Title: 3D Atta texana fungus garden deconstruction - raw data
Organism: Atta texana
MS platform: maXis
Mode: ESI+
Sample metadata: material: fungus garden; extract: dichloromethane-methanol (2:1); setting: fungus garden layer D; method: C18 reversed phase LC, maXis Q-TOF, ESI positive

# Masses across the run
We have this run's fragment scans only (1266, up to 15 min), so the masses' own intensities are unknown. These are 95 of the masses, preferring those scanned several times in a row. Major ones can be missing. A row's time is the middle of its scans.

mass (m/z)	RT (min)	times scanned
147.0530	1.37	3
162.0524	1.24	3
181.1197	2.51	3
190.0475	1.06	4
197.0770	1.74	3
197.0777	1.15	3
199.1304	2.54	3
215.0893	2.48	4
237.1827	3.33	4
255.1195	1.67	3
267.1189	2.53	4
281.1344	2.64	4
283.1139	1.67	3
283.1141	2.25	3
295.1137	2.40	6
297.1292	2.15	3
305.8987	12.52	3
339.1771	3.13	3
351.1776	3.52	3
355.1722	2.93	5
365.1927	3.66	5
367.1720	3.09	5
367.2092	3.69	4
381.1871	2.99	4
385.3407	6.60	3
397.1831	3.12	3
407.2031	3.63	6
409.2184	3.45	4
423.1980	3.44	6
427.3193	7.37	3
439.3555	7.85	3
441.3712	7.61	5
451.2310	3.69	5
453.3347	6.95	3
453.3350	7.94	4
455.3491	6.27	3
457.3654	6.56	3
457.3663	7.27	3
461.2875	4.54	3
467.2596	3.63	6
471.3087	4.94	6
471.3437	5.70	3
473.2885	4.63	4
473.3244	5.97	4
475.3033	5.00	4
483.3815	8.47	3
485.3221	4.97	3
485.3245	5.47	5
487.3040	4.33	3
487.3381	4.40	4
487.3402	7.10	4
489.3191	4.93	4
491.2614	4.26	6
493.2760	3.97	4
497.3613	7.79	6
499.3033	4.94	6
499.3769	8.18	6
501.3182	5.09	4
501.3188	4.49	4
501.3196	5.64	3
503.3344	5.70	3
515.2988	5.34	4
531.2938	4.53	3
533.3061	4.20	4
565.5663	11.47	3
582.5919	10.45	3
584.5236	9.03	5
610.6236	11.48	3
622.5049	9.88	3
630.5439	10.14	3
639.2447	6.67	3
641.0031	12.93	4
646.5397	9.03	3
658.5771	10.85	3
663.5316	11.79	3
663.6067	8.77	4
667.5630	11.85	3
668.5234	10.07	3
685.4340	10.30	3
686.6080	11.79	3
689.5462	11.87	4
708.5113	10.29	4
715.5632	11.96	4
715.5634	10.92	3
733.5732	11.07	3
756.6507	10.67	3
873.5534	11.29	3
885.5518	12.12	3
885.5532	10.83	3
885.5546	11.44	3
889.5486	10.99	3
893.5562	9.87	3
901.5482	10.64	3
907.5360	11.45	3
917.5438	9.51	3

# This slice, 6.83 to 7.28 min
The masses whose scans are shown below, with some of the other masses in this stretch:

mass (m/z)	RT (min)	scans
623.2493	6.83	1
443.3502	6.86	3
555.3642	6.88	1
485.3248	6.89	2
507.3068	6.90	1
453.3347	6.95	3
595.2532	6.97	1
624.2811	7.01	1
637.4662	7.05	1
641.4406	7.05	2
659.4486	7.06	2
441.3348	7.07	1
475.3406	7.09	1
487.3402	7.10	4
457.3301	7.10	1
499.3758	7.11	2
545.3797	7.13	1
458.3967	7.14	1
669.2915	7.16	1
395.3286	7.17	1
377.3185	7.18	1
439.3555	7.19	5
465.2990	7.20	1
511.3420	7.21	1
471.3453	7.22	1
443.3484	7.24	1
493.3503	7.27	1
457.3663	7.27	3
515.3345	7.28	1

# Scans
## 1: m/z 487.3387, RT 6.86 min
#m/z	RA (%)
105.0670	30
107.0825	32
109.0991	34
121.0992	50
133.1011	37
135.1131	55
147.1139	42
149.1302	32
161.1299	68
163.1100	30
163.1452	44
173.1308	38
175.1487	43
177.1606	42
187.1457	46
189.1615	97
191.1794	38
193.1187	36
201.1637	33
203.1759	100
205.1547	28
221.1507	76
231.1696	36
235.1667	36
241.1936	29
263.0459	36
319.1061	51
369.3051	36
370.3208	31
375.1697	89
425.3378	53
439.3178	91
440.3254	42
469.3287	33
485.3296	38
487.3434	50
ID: Tentative composition C30H47O5+. A better scan would help confirm this. Some main peaks are unassigned, so the spectrum may be mixed.

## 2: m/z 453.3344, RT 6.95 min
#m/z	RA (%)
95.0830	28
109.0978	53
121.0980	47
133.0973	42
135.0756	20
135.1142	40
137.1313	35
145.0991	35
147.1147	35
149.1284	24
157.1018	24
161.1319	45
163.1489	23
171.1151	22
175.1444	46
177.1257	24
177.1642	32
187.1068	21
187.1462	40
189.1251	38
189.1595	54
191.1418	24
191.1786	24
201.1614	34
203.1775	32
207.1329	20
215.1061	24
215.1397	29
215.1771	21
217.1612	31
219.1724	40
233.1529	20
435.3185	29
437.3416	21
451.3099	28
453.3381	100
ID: The ion is C30H45O3+. Some main peaks are unassigned, so the spectrum may be mixed.

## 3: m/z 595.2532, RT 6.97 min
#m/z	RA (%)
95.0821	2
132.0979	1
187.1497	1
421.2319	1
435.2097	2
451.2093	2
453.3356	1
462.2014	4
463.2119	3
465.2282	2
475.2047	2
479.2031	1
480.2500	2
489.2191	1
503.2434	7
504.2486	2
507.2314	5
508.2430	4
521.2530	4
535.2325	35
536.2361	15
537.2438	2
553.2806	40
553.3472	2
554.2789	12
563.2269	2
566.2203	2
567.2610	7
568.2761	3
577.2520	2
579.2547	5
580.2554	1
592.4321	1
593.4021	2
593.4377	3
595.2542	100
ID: Ion C34H35N4O6+, likely [M+H]+ of C34H34N4O6; structure open.

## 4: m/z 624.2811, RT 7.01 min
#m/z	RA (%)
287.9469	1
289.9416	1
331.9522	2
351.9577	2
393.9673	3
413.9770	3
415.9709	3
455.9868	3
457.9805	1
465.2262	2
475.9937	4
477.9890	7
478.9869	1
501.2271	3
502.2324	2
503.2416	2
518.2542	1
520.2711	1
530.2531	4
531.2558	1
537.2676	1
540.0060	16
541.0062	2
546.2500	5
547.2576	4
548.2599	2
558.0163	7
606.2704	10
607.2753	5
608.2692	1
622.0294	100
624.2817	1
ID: Tentative composition C35H38N5O6+. Another ion of the same compound would help confirm this. Some main peaks are unassigned, so the spectrum may be mixed.

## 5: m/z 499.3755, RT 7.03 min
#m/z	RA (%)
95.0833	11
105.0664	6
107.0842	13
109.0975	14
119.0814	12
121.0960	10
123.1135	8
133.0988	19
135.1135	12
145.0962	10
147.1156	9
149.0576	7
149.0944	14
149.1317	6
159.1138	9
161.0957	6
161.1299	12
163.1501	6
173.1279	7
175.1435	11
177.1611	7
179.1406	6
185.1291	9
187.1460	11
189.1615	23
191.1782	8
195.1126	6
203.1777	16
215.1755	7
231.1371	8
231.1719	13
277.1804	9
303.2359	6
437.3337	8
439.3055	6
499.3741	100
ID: By mass alone: 149.1317 C11H17+, 119.0814 C4H11N2O2+.

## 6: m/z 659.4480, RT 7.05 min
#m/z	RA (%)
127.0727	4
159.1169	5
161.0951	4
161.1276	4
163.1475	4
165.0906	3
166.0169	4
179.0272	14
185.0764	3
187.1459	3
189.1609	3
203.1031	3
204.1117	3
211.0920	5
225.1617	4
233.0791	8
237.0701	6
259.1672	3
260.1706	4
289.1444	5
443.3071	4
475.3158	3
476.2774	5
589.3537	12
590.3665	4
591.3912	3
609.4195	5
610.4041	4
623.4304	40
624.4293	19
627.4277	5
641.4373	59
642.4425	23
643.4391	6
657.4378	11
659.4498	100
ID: Tentative composition C37H64NaO8+. (p = 0.61).
Fragment ions:
- m/z 127.0727 C5H12NaO2+
- m/z 159.1169 C12H15+
- m/z 161.0951 C11H13O+
- m/z 163.1475 C12H19+
- m/z 165.0906 C10H13O2+
- m/z 203.1031 C11H16NaO2+
- m/z 233.0791 C11H14NaO4+
- m/z 259.1672 C15H24NaO2+
- m/z 289.1444 C17H21O4+
- m/z 641.4373 C37H62NaO7+ loss of H2O
- m/z 659.4498 C37H64NaO8+ precursor

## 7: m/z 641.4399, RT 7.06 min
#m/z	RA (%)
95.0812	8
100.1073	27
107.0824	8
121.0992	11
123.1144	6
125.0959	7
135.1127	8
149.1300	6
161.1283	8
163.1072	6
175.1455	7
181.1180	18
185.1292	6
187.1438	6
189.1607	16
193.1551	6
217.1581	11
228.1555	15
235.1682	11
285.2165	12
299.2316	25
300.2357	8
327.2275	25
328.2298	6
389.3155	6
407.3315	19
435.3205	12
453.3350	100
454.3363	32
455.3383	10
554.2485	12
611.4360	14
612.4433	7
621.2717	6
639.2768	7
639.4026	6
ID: Ion C39H61O7+, likely [M+H]+ of C39H60O7; structure open. Some main peaks are unassigned, so the spectrum may be mixed.

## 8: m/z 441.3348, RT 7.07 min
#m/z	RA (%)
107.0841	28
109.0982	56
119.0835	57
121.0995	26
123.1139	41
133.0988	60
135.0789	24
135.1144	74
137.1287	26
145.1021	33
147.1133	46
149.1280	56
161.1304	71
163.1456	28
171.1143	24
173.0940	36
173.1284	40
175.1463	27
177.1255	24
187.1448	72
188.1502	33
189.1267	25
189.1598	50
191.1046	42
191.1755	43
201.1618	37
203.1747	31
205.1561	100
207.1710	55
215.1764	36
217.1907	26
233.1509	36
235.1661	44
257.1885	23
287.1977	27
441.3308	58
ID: By mass alone: 149.1280 C6H17N2O2+.

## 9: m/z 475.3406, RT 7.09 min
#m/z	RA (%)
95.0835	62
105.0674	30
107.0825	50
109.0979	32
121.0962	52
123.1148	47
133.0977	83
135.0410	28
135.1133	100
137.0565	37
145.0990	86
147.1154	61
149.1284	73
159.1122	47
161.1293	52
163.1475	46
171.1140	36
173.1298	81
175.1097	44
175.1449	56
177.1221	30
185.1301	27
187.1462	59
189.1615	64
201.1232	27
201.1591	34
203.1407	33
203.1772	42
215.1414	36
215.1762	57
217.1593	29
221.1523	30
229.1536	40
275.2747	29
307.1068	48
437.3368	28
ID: The ion is C29H47O5+. Some main peaks are unassigned, so the spectrum may be mixed.

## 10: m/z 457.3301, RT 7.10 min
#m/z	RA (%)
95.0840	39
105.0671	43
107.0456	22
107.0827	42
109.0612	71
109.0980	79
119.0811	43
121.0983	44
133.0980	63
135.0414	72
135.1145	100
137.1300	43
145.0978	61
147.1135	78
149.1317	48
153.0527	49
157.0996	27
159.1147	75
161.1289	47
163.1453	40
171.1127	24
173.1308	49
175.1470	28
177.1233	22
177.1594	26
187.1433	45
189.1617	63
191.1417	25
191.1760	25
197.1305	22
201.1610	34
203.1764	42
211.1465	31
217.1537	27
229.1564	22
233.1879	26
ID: The ion is C29H45O4+. A better scan would help confirm this. Some main peaks are unassigned, so the spectrum may be mixed.

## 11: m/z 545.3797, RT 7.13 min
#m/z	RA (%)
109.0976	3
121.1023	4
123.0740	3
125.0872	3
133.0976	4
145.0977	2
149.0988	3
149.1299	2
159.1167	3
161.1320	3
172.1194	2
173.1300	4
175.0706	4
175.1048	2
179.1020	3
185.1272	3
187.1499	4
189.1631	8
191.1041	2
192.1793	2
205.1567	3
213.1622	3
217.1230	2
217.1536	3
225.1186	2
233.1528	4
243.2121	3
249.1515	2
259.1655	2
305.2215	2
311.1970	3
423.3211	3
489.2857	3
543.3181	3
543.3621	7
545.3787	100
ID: Tentative composition C31H54NaO6+.

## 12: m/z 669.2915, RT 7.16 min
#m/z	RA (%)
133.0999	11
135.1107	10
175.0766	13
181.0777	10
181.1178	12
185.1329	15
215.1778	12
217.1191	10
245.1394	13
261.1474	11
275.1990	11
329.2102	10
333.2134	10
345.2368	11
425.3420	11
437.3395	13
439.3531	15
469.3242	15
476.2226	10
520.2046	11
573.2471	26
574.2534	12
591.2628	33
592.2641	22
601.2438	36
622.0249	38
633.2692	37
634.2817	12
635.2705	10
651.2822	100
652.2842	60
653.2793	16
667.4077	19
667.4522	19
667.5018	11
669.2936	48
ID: Tentative composition C37H41N4O8+. (p = 0.58).
Fragment ions:
- m/z 181.1178 C6H17N2O4+
- m/z 185.1329 C14H17+
- m/z 217.1191 C9H17N2O4+
- m/z 261.1474 C16H21O3+
- m/z 329.2102 C21H29O3+
- m/z 333.2134 C14H29N4O5+
- m/z 476.2226 C32H30NO3+ loss of C5H11N3O5
- m/z 591.2628 C35H35N4O5+ loss of C2H6O3
- m/z 592.2641 C32H38N3O8+ loss of C5H3N
- m/z 601.2438 C36H33N4O5+
- m/z 633.2692 C37H37N4O6+ loss of 2 H2O
- m/z 651.2822 C37H39N4O7+ loss of H2O
- m/z 669.2936 C37H41N4O8+ precursor

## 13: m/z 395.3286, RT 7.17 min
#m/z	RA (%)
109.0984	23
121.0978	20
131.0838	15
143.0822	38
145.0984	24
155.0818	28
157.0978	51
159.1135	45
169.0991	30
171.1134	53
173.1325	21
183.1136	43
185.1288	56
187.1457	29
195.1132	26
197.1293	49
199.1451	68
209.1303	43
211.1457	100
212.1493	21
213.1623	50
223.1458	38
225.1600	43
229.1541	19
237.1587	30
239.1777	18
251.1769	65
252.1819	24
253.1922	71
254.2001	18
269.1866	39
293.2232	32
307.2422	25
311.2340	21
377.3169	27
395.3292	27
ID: Tentative composition C28H43O+. Another ion of the same compound would help confirm this. Some main peaks are unassigned, so the spectrum may be mixed.

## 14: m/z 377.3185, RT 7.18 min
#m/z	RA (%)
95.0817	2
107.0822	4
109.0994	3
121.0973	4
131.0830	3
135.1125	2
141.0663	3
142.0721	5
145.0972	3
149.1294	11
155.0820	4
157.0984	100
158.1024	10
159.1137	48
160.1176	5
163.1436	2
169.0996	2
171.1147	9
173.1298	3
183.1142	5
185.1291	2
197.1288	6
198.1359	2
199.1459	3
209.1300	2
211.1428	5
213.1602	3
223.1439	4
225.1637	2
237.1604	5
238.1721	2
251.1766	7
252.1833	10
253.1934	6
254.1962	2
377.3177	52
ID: Tentative composition C28H41+. A better scan would help confirm this. Some main peaks are unassigned, so the spectrum may be mixed.

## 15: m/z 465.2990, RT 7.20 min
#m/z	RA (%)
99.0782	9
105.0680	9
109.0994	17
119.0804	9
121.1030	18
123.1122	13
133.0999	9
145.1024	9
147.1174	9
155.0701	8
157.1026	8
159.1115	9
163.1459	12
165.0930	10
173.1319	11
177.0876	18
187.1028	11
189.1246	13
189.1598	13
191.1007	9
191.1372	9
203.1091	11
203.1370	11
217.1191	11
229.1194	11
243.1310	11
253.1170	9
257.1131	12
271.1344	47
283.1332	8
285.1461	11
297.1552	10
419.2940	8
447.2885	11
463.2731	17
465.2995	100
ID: Tentative composition C30H41O4+. A better scan would help confirm this. Some main peaks are unassigned, so the spectrum may be mixed.

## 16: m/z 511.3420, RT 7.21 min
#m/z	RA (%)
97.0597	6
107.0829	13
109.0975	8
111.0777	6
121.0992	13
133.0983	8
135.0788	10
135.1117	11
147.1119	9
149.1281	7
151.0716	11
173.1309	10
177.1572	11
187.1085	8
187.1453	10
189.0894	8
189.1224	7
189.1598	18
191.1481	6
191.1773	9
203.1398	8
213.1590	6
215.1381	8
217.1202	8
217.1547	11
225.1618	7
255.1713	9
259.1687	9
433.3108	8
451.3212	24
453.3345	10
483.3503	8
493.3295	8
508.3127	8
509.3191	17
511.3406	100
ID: Losses from the precursor: C2H4O2 to 451.3212. By mass alone: 149.1281 C6H17N2O2+, 147.1119 C6H15N2O2+.

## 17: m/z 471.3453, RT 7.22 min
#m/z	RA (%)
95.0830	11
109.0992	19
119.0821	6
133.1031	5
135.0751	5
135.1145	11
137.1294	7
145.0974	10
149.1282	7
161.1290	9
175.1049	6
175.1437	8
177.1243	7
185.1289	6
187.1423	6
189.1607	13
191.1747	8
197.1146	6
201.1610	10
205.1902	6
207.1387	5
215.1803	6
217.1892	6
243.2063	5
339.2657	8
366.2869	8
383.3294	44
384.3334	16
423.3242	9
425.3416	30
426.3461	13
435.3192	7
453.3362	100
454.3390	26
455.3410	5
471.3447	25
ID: Ion C30H47O4+, likely [M+H]+ of C30H46O4; structure open. A better scan would help confirm this. (p = 0.73).
Fragment ions:
- m/z 207.1387 C13H19O2+
- m/z 215.1803 C16H23+
- m/z 383.3294 C27H43O+ loss of C3H4O3
- m/z 423.3242 C29H43O2+ loss of CH4O2
- m/z 425.3416 C29H45O2+ loss of CH2O2
- m/z 453.3362 C30H45O3+ loss of H2O
- m/z 471.3447 C30H47O4+ precursor
Possible structures for C30H46O4 [M+H]+ (probability):
- enoxolone, CC1(C(=O)O)CCC2(C)CCC3(C)C(=CC(=O)C4C5(C)CCC(O)C(C)(C)C5CCC43C)C2C1, p=0.23
- Gypsogenin, CC1(C)CCC2(C(=O)O)CCC3(C)C(=CCC4C5(C)CCC(O)C(C)(C=O)C5CCC43C)C2C1, p=0.05
- Nigranoic acid, C=C(C)C1CCC2C3(C)CCC(C(C)CCC=C(C)C(=O)O)C3(C)CCC23CC13CCC(=O)O, p=0.04
- other, p=0.68

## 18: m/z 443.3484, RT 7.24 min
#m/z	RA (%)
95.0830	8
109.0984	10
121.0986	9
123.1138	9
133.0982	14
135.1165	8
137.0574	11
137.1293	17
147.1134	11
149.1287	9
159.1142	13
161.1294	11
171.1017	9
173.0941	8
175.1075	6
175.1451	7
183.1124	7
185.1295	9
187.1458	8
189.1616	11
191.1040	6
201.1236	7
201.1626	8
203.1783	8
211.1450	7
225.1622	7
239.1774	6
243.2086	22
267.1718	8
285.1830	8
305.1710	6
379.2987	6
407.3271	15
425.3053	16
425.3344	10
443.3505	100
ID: Tentative composition C27H48NaO3+. A better scan would help confirm this. (p = 0.71).
Fragment ions:
- m/z 135.1165 C10H15+
- m/z 137.0574 C6H10NaO2+
- m/z 171.1017 C9H15O3+
- m/z 173.0941 C10H14NaO+
- m/z 191.1040 C10H16NaO2+
- m/z 201.1626 C15H21+
- m/z 203.1783 C15H23+
- m/z 285.1830 C17H26NaO2+ loss of C10H22O
- m/z 443.3505 C27H48NaO3+ precursor

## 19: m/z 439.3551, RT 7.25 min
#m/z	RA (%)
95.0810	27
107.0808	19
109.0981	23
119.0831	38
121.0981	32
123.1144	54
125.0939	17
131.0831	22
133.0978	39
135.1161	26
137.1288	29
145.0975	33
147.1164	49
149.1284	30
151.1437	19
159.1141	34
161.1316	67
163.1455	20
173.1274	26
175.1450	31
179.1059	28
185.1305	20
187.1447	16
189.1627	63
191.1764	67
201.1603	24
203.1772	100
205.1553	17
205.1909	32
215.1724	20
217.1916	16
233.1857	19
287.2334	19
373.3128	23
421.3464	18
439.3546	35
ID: The ion is C30H47O2+. Some main peaks are unassigned, so the spectrum may be mixed.

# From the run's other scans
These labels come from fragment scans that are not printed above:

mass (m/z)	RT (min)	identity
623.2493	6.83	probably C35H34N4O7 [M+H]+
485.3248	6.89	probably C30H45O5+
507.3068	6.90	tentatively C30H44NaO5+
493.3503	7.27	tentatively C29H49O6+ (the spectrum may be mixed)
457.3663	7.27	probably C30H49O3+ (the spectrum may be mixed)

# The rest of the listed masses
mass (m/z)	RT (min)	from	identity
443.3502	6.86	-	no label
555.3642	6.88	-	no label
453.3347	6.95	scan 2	probably C30H45O3+ (the spectrum may be mixed)
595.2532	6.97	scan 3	probably C34H34N4O6 [M+H]+
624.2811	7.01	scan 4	tentatively C35H38N5O6+ (the spectrum may be mixed)
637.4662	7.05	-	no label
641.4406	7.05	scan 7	probably C39H60O7 [M+H]+ (the spectrum may be mixed)
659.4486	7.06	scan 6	tentatively C37H64NaO8+
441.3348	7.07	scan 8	no label
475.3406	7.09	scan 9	probably C29H47O5+ (the spectrum may be mixed)
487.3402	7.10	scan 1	tentatively C30H47O5+ (the spectrum may be mixed)
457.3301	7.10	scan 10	probably C29H45O4+ (the spectrum may be mixed)
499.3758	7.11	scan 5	no label
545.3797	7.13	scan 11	tentatively C31H54NaO6+
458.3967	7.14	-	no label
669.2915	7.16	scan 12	tentatively C37H41N4O8+
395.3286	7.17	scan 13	tentatively C28H43O+ (the spectrum may be mixed)
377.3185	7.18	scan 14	tentatively C28H41+ (the spectrum may be mixed)
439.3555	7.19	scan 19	probably C30H47O2+ (the spectrum may be mixed)
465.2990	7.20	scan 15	tentatively C30H41O4+ (the spectrum may be mixed)
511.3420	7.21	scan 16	no label
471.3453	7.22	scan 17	probably C30H46O4 [M+H]+
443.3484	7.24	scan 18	tentatively C27H48NaO3+
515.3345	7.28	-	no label